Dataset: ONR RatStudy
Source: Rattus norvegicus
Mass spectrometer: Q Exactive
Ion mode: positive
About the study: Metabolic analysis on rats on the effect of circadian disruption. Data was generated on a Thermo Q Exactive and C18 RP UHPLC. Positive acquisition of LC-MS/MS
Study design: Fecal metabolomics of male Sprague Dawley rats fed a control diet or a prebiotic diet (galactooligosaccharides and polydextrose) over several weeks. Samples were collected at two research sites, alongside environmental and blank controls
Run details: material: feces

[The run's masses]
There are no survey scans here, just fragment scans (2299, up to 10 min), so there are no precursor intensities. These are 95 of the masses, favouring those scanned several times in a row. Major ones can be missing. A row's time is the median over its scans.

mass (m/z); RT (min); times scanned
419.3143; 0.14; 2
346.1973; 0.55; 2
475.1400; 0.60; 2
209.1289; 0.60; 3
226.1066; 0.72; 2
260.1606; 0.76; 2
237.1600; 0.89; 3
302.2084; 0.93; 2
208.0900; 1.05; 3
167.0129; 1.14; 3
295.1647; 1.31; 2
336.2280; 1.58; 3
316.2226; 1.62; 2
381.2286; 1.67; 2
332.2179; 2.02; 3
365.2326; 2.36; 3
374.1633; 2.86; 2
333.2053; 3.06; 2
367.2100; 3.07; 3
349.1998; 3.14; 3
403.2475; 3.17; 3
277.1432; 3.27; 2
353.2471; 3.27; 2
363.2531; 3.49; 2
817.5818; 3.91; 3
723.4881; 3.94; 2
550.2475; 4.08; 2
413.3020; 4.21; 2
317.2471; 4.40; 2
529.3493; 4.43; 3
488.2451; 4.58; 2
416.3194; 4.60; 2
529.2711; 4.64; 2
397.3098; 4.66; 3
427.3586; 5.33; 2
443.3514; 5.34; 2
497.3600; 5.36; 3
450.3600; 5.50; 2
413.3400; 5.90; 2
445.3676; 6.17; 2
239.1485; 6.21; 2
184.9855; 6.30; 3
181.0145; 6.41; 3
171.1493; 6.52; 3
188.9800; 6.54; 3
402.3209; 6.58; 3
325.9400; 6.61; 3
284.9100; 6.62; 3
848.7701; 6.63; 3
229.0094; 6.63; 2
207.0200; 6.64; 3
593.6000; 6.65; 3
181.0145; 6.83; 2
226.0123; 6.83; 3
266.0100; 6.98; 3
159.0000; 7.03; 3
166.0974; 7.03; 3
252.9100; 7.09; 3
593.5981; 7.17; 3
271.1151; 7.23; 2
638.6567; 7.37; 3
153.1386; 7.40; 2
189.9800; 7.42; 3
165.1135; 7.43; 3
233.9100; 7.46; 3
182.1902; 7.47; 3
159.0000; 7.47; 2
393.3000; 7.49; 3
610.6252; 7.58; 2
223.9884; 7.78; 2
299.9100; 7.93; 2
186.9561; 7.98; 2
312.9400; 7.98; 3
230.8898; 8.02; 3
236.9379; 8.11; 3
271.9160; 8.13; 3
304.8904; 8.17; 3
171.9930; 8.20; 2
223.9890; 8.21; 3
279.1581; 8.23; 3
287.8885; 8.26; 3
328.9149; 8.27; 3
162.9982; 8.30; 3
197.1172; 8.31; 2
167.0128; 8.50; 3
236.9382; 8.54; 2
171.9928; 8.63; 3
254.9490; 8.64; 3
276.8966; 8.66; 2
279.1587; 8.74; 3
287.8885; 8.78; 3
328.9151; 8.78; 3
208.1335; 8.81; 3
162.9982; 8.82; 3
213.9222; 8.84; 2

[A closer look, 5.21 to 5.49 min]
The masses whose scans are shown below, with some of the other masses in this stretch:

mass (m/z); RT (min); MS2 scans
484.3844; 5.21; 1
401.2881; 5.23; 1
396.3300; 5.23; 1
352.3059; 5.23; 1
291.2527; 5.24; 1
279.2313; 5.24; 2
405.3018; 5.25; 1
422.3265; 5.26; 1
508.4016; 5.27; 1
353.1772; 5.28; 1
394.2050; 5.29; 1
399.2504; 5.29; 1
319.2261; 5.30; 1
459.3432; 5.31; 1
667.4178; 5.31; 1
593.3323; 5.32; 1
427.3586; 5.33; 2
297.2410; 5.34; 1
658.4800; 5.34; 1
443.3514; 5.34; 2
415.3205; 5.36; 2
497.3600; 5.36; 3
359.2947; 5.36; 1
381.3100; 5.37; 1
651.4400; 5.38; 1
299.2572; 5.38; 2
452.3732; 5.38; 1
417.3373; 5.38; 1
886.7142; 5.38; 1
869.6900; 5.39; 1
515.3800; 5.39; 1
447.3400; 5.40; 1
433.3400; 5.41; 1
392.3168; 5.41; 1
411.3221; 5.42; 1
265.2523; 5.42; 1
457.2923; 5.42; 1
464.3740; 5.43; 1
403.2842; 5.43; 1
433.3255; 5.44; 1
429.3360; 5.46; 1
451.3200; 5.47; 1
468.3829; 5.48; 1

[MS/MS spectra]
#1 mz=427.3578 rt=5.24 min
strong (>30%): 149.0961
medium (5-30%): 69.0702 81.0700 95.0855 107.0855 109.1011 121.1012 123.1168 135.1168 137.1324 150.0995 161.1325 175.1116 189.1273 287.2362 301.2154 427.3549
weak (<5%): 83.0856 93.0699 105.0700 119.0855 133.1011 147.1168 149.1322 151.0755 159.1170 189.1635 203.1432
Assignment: The ion is C29H47O2+.
Possible structures for C29H46O2 [M+H]+ (probability): Cholesta-3,5-dien-3-ol acetate, CC(=O)OC1=CC2=CCC3C(CCC4(C)C(C(C)CCCC(C)C)CCC34)C2(C)CC1: 0.26; not listed: 0.74
Peak formulas, by exact mass: 427.3549 precursor; 301.2154 C20H29O2+; 287.2362 C20H31O+; 203.1432 C14H19O+; 189.1273 C13H17O+; 175.1116 C12H15O+; 161.1325 C12H17+; 151.0755 C9H11O2+; 149.1322 C11H17+; 149.0961 C10H13O+; 147.1168 C11H15+; 137.1324 C10H17+; 135.1168 C10H15+; 133.1011 C10H13+; 123.1168 C9H15+; 121.1012 C9H13+; 109.1011 C8H13+; 107.0855 C8H11+; 95.0855 C7H11+; 93.0699 C7H9+; 83.0856 C6H11+; 81.0700 C6H9+; 69.0702 C5H9+

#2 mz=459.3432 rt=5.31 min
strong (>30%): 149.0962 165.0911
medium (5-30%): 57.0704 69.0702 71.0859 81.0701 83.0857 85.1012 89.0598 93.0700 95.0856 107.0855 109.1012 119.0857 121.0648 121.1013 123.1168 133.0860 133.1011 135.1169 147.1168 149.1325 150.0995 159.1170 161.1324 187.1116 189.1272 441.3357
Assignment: Formula C24H46N2O6 ([M+H]+), rings plus double bonds: 3. No structure assigned.
Peak formulas, by exact mass: 189.1272 C13H17O+; 187.1116 C13H15O+; 165.0911 C10H13O2+; 161.1324 C12H17+; 159.1170 C12H15+; 149.1325 C11H17+; 149.0962 C10H13O+; 147.1168 C11H15+; 135.1169 C10H15+; 133.1011 C10H13+; 123.1168 C9H15+; 121.1013 C9H13+; 121.0648 C8H9O+; 119.0857 C9H11+; 109.1012 C8H13+; 107.0855 C8H11+; 95.0856 C7H11+; 93.0700 C7H9+; 85.1012 C6H13+; 83.0857 C6H11+; 81.0701 C6H9+; 71.0859 C5H11+; 69.0702 C5H9+; 57.0704 C4H9+

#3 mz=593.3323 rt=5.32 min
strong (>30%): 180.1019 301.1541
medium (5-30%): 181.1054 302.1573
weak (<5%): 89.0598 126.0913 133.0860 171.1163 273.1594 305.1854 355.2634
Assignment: Likely formula C33H44N4O6 ([M+H]+, ion C33H45N4O6+). Likely class: Tetrapyrroles and derivatives.
Possible structures for C33H44N4O6 [M+H]+ (probability): Urobilinogen, CCC1=C(C)C(Cc2[nH]c(Cc3[nH]c(CC4NC(=O)C(C)=C4CC)c(C)c3CCC(=O)O)c(CCC(=O)O)c2C)NC1=O: 0.45; not listed: 0.55
Peak formulas, by exact mass: 355.2634 C24H35O2+; 301.1541 C17H21N2O3+; 180.1019 C10H14NO2+

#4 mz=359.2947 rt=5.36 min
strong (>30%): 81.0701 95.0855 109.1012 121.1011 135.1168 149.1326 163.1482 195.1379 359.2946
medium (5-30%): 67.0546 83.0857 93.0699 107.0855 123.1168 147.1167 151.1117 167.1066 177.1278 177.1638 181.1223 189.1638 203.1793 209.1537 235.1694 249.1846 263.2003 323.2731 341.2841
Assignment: C24H40O3, seen as [M+H-H2O]+. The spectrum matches Lithocholic acid, CC(CCC(=O)O)C1CCC2C3CCC4CC(O)CCC4(C)C3CCC12C (MSI level 2). Compound class: Lipids and lipid-like molecules / Steroids and steroid derivatives.
Peak formulas, by exact mass: 359.2946 precursor; 341.2841 C24H37O+; 323.2731 C24H35+; 263.2003 C17H27O2+; 249.1846 C16H25O2+; 235.1694 C15H23O2+; 209.1537 C13H21O2+; 203.1793 C15H23+; 195.1379 C12H19O2+; 189.1638 C14H21+; 181.1223 C11H17O2+; 177.1638 C13H21+; 177.1278 C12H17O+; 167.1066 C10H15O2+; 163.1482 C12H19+; 149.1326 C11H17+; 147.1167 C11H15+; 135.1168 C10H15+; 123.1168 C9H15+; 121.1011 C9H13+; 109.1012 C8H13+; 107.0855 C8H11+; 95.0855 C7H11+; 93.0699 C7H9+; 83.0857 C6H11+; 81.0701 C6H9+; 67.0546 C5H7+

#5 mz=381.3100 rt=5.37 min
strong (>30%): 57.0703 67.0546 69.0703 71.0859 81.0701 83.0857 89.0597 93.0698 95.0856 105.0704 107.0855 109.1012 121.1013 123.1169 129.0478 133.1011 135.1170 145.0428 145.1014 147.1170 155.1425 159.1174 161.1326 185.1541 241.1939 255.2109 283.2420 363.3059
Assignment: By mass alone: 161.1326 C12H17+, 159.1174 C12H15+, 147.1170 C11H15+, 145.1014 C11H13+, 135.1170 C10H15+, 133.1011 C10H13+, 123.1169 C9H15+, 121.1013 C9H13+, 109.1012 C8H13+, 107.0855 C8H11+, 105.0704 C8H9+, 95.0856 C7H11+, 93.0698 C7H9+, 89.0597 C4H9O2+, 83.0857 C6H11+, 81.0701 C6H9+, 71.0859 C5H11+, 69.0703 C5H9+, 67.0546 C5H7+, 57.0703 C4H9+. Commonly read as 89.0597 (polyethylene glycol unit), though other structures fit.

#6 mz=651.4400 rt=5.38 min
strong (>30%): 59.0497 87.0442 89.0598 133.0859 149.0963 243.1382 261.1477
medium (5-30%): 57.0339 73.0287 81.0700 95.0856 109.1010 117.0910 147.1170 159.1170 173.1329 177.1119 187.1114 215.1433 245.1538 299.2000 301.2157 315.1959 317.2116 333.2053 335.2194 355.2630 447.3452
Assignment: By mass alone: 173.1329 C13H17+, 159.1170 C12H15+, 149.0963 C10H13O+, 147.1170 C11H15+, 109.1010 C8H13+, 95.0856 C7H11+, 89.0598 C4H9O2+, 87.0442 C4H7O2+, 81.0700 C6H9+, 73.0287 C3H5O2+, 59.0497 C3H7O+, 57.0339 C3H5O+. Commonly read as 89.0598 (polyethylene glycol unit), though other structures fit.

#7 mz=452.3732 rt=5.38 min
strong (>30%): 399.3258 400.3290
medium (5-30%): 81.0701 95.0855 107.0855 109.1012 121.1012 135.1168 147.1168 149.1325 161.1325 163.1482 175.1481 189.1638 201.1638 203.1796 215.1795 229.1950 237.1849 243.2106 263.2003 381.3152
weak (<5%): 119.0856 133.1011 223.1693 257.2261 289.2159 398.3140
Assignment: Likely formula C27H46O4 ([M+NH4]+, ion C27H50NO4+). Likely class: Steroids and steroid derivatives.
Possible structures for C27H46O4 [M+NH4]+ (probability): 3beta,7beta-Dihydroxy-5beta-cholestan-26-oic acid, CC(CCCC(C)C1CCC2C3C(O)CC4CC(O)CCC4(C)C3CCC12C)C(=O)O: 0.29; 3beta,12alpha-Dihydroxy-5beta-cholestan-26-oic acid, CC(CCCC(C)C1CCC2C3CCC4CC(O)CCC4(C)C3CC(O)C12C)C(=O)O: 0.10; not listed: 0.61
Peak formulas, by exact mass: 399.3258 C27H43O2+; 381.3152 C27H41O+; 263.2003 C17H27O2+; 243.2106 C18H27+; 237.1849 C15H25O2+; 229.1950 C17H25+; 215.1795 C16H23+; 203.1796 C15H23+; 201.1638 C15H21+; 189.1638 C14H21+; 175.1481 C13H19+; 163.1482 C12H19+; 161.1325 C12H17+; 149.1325 C11H17+; 147.1168 C11H15+; 135.1168 C10H15+; 133.1011 C10H13+; 121.1012 C9H13+; 119.0856 C9H11+; 109.1012 C8H13+; 107.0855 C8H11+; 95.0855 C7H11+; 81.0701 C6H9+

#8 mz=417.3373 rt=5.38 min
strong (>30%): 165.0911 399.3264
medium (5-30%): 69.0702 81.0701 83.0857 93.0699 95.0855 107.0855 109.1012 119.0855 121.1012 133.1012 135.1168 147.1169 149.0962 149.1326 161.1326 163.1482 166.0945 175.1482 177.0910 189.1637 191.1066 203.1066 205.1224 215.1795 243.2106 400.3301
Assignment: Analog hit: 24(S)-hydroxycholesterol | CC(C)C(O)CCC(C)C1CCC2C3CC=C4CC(O)CCC4(C)C3CCC12C | [M+H-H2O]+ | delta +31.9898 | +O2. That gives C27H45O3+. Treat the relationship as a lead only.
Peak formulas, by exact mass: 399.3264 C27H43O2+; 215.1795 C16H23+; 205.1224 C13H17O2+; 191.1066 C12H15O2+; 189.1637 C14H21+; 177.0910 C11H13O2+; 175.1482 C13H19+; 165.0911 C10H13O2+; 163.1482 C12H19+; 161.1326 C12H17+; 149.1326 C11H17+; 147.1169 C11H15+; 135.1168 C10H15+; 133.1012 C10H13+; 121.1012 C9H13+; 119.0855 C9H11+; 109.1012 C8H13+; 107.0855 C8H11+; 95.0855 C7H11+; 93.0699 C7H9+; 83.0857 C6H11+; 81.0701 C6H9+; 69.0702 C5H9+

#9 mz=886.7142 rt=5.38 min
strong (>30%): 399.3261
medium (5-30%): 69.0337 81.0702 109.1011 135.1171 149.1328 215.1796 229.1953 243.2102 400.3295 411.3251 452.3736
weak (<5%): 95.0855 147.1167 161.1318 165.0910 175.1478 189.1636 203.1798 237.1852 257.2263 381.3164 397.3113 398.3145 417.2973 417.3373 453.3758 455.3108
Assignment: Elutes with scan 7, and together they fit one molecule, C27H46O4, as [M+NH4]+ there and [2M+NH4]+ here. The ion is then C54H96NO8+.
Peak formulas, by exact mass: 452.3736 C27H50NO4+; 417.3373 C27H45O3+; 411.3251 C28H43O2+; 399.3261 C27H43O2+; 397.3113 C27H41O2+; 381.3164 C27H41O+; 257.2263 C19H29+; 243.2102 C18H27+; 237.1852 C15H25O2+; 229.1953 C17H25+; 215.1796 C16H23+; 203.1798 C15H23+; 189.1636 C14H21+; 161.1318 C12H17+; 149.1328 C11H17+; 135.1171 C10H15+; 109.1011 C8H13+; 95.0855 C7H11+; 81.0702 C6H9+; 69.0337 C4H5O+

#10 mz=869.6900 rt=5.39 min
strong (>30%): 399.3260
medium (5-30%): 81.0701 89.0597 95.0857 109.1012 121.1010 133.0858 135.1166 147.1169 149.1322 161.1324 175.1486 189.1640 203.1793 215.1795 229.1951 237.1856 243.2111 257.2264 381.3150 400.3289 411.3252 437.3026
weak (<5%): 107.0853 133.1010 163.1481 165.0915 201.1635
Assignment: Elutes with scan 7, and the two masses fit one molecule, C27H46O4, as [M+NH4]+ there and [2M+H]+ here. So this ion is probably C54H93O8+.
Peak formulas, by exact mass: 437.3026 C29H41O3+; 411.3252 C28H43O2+; 399.3260 C27H43O2+; 381.3150 C27H41O+; 257.2264 C19H29+; 243.2111 C18H27+; 237.1856 C15H25O2+; 229.1951 C17H25+; 215.1795 C16H23+; 203.1793 C15H23+; 201.1635 C15H21+; 189.1640 C14H21+; 175.1486 C13H19+; 165.0915 C10H13O2+; 163.1481 C12H19+; 161.1324 C12H17+; 149.1322 C11H17+; 147.1169 C11H15+; 135.1166 C10H15+; 133.1010 C10H13+; 121.1010 C9H13+; 109.1012 C8H13+; 107.0853 C8H11+; 95.0857 C7H11+; 81.0701 C6H9+

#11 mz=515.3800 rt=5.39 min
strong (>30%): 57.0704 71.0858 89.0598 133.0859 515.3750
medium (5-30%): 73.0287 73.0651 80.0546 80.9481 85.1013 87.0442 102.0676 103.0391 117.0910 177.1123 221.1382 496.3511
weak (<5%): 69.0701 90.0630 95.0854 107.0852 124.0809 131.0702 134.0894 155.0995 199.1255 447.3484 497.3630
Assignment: By mass alone: 103.0391 C4H7O3+, 89.0598 C4H9O2+, 87.0442 C4H7O2+, 85.1013 C6H13+, 73.0651 C4H9O+, 73.0287 C3H5O2+, 71.0858 C5H11+, 57.0704 C4H9+. Commonly read as 89.0598 (polyethylene glycol unit), though other structures fit. Tentative formulas, best first: C26H51N4O6+ 0.10.

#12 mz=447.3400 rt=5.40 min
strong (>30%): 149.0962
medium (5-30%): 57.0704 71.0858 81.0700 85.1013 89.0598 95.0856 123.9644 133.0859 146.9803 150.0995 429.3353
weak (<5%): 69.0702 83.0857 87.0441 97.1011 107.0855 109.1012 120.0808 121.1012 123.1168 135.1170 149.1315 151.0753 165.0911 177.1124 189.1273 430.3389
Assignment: By mass alone: 95.0856 C7H11+, 89.0598 C4H9O2+, 85.1013 C6H13+, 81.0700 C6H9+, 71.0858 C5H11+, 57.0704 C4H9+.

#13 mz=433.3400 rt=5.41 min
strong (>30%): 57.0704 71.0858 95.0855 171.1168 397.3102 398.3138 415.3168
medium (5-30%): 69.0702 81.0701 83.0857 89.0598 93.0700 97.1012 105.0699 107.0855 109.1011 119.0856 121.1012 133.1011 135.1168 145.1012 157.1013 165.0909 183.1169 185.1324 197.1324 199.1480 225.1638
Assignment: By mass alone: 171.1168 C13H15+, 157.1013 C12H13+, 145.1012 C11H13+, 135.1168 C10H15+, 133.1011 C10H13+, 121.1012 C9H13+, 119.0856 C9H11+, 109.1011 C8H13+, 107.0855 C8H11+, 105.0699 C8H9+, 97.1012 C7H13+, 95.0855 C7H11+, 93.0700 C7H9+, 89.0598 C4H9O2+, 83.0857 C6H11+, 81.0701 C6H9+, 71.0858 C5H11+, 69.0702 C5H9+, 57.0704 C4H9+. Commonly read as 89.0598 (polyethylene glycol unit), though other structures fit.

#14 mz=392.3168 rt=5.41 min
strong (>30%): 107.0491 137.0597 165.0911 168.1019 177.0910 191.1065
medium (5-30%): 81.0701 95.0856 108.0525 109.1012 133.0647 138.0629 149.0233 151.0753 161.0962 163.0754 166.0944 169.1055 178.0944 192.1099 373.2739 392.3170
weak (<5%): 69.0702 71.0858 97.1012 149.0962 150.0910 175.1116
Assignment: Tentative formulas, best first: C24H42NO3+ 0.84. If right, neutral C24H41NO3, [M+H]+. Assuming C24H42NO3+: fragment formulas: 191.1065 C12H15O2+, 177.0910 C11H13O2+, 168.1019 C9H14NO2+, 165.0911 C10H13O2+, 163.0754 C10H11O2+, 161.0962 C11H13O+, 151.0753 C9H11O2+, 150.0910 C9H12NO+, 149.0962 C10H13O+, 149.0233 C8H5O3+, 137.0597 C8H9O2+, 133.0647 C9H9O+, 109.1012 C8H13+, 107.0491 C7H7O+, 95.0856 C7H11+, 81.0701 C6H9+, 71.0858 C5H11+.

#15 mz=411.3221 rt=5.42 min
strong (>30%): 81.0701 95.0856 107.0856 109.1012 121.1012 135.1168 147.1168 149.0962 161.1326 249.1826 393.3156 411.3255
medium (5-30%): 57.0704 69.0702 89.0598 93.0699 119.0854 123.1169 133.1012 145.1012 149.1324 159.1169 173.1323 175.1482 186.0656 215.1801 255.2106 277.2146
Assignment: By mass alone: 173.1323 C13H17+, 161.1326 C12H17+, 159.1169 C12H15+, 149.1324 C11H17+, 147.1168 C11H15+, 145.1012 C11H13+, 135.1168 C10H15+, 133.1012 C10H13+, 123.1169 C9H15+, 121.1012 C9H13+, 119.0854 C9H11+, 109.1012 C8H13+, 107.0856 C8H11+, 95.0856 C7H11+, 93.0699 C7H9+, 89.0598 C4H9O2+, 81.0701 C6H9+, 69.0702 C5H9+, 57.0704 C4H9+. Commonly read as 89.0598 (polyethylene glycol unit), though other structures fit.

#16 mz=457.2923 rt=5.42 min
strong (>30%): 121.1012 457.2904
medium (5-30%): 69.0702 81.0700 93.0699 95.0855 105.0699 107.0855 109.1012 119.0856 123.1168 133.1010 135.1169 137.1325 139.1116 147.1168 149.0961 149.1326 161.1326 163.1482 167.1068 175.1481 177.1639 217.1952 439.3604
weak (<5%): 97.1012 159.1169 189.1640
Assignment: By mass alone: 163.1482 C12H19+, 161.1326 C12H17+, 159.1169 C12H15+, 149.1326 C11H17+, 147.1168 C11H15+, 137.1325 C10H17+, 135.1169 C10H15+, 133.1010 C10H13+, 123.1168 C9H15+, 121.1012 C9H13+, 119.0856 C9H11+, 109.1012 C8H13+, 107.0855 C8H11+, 105.0699 C8H9+, 97.1012 C7H13+, 95.0855 C7H11+, 93.0699 C7H9+, 81.0700 C6H9+, 69.0702 C5H9+. Tentative formulas, best first: C28H41O5+ 0.24.

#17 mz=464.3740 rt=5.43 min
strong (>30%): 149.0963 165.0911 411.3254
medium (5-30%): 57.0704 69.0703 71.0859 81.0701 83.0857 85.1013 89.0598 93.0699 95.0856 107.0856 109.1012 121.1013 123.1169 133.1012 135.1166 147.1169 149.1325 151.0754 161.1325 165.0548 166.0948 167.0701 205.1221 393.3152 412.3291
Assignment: Tentative composition C28H50NO4+.
Peak formulas, by exact mass: 411.3254 C28H43O2+; 393.3152 C28H41O+; 205.1221 C13H17O2+; 167.0701 C9H11O3+; 165.0911 C10H13O2+; 165.0548 C9H9O3+; 161.1325 C12H17+; 151.0754 C9H11O2+; 149.1325 C11H17+; 149.0963 C10H13O+; 147.1169 C11H15+; 135.1166 C10H15+; 133.1012 C10H13+; 123.1169 C9H15+; 121.1013 C9H13+; 109.1012 C8H13+; 107.0856 C8H11+; 95.0856 C7H11+; 93.0699 C7H9+; 85.1013 C6H13+; 83.0857 C6H11+; 81.0701 C6H9+; 71.0859 C5H11+; 69.0703 C5H9+; 57.0704 C4H9+

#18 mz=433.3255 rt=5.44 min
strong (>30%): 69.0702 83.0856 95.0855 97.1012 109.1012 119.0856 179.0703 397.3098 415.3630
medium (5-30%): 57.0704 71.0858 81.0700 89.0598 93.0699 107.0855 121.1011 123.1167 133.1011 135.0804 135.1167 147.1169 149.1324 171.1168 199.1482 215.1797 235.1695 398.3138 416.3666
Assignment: By mass alone: 171.1168 C13H15+, 149.1324 C11H17+, 147.1169 C11H15+, 135.1167 C10H15+, 133.1011 C10H13+, 123.1167 C9H15+, 121.1011 C9H13+, 119.0856 C9H11+, 109.1012 C8H13+, 107.0855 C8H11+, 97.1012 C7H13+, 95.0855 C7H11+, 93.0699 C7H9+, 89.0598 C4H9O2+, 83.0856 C6H11+, 81.0700 C6H9+, 71.0858 C5H11+, 69.0702 C5H9+, 57.0704 C4H9+. Commonly read as 89.0598 (polyethylene glycol unit), though other structures fit.

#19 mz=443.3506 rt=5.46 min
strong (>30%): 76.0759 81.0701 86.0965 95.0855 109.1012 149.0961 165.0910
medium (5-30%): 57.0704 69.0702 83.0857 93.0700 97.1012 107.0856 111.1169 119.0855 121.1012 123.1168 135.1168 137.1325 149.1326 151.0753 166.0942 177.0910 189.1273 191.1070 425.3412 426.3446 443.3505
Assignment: Losses from the precursor: H2O to 425.3412. Tentative formulas, best first: C24H47N2O5+ 0.70; C23H48N4O2P+ 0.17. If right, neutral C24H46N2O5, [M+H]+. Assuming C24H47N2O5+: fragments: 191.1070 C12H15O2+, 189.1273 C13H17O+, 177.0910 C11H13O2+, 165.0910 C10H13O2+, 151.0753 C9H11O2+, 149.1326 C11H17+, 149.0961 C10H13O+, 137.1325 C10H17+, 135.1168 C10H15+, 123.1168 C9H15+, 121.1012 C9H13+, 119.0855 C9H11+, 111.1169 C8H15+, 109.1012 C8H13+, 107.0856 C8H11+, 97.1012 C7H13+, 95.0855 C7H11+, 93.0700 C7H9+, 86.0965 C5H12N+, 83.0857 C6H11+, 81.0701 C6H9+, 76.0759 C3H10NO+, 69.0702 C5H9+, 57.0704 C4H9+.

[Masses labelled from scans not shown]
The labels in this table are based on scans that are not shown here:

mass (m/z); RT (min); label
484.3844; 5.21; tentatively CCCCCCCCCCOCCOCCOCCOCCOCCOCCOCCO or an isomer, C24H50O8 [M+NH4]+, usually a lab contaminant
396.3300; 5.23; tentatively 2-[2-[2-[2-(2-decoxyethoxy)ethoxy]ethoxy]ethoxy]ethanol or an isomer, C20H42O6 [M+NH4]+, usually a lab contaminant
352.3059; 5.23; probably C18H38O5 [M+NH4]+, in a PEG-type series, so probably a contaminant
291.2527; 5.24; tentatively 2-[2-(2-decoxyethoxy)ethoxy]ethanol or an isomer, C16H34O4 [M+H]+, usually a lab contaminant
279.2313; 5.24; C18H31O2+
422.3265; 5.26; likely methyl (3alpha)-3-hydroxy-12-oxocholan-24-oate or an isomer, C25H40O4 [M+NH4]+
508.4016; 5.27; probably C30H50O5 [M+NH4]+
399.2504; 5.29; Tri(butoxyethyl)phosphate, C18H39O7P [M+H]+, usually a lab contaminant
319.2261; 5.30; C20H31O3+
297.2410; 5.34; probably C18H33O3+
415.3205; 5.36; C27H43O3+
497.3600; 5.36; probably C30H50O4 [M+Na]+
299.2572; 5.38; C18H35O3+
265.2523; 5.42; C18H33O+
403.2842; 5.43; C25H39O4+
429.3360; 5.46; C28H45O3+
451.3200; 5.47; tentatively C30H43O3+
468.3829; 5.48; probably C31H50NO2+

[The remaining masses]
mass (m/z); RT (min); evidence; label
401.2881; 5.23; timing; probably [M+Na]+ of the molecule that gives 396.3300 (C20H42O6), usually a lab contaminant
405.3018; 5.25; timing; probably [M+H]+ of the molecule that gives 422.3265 (C25H40O4)
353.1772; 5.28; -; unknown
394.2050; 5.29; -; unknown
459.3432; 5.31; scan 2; probably C24H46N2O6 [M+H]+
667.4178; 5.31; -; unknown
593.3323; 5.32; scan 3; probably C33H44N4O6 [M+H]+
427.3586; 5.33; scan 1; C29H47O2+
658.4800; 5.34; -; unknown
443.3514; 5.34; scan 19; unknown
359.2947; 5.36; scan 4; putatively Lithocholic acid, C24H40O3 [M+H-H2O]+
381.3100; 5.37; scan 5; unknown
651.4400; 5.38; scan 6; unknown
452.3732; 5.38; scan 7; probably C27H46O4 [M+NH4]+
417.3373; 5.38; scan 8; C27H45O3+
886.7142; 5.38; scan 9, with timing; probably [2M+NH4]+ of the molecule that gives 452.3732 (C27H46O4)
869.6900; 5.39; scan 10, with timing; probably [2M+H]+ of the molecule that gives 452.3732 (C27H46O4)
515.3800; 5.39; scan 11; unknown
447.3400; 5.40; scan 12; unknown
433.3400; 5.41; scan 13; unknown
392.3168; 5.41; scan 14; unknown
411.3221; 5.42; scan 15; unknown
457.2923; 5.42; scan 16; unknown
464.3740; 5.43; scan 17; tentatively C28H50NO4+
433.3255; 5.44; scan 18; unknown

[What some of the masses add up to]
- At 5.23 min, 2 masses probably come from one molecule, tentatively 2-[2-[2-[2-(2-decoxyethoxy)ethoxy]ethoxy]ethoxy]ethanol or an isomer (C20H42O6), usually a lab contaminant: 396.3300 [M+NH4]+ and 401.2881 [M+Na]+.
- At 5.26 min, 2 masses probably come from one molecule, likely methyl (3alpha)-3-hydroxy-12-oxocholan-24-oate or an isomer (C25H40O4): 422.3265 [M+NH4]+ and 405.3018 [M+H]+.
- At 5.38 min, 3 masses probably come from one molecule, C27H46O4: 452.3732 [M+NH4]+, 869.6900 [2M+H]+ and 886.7142 [2M+NH4]+.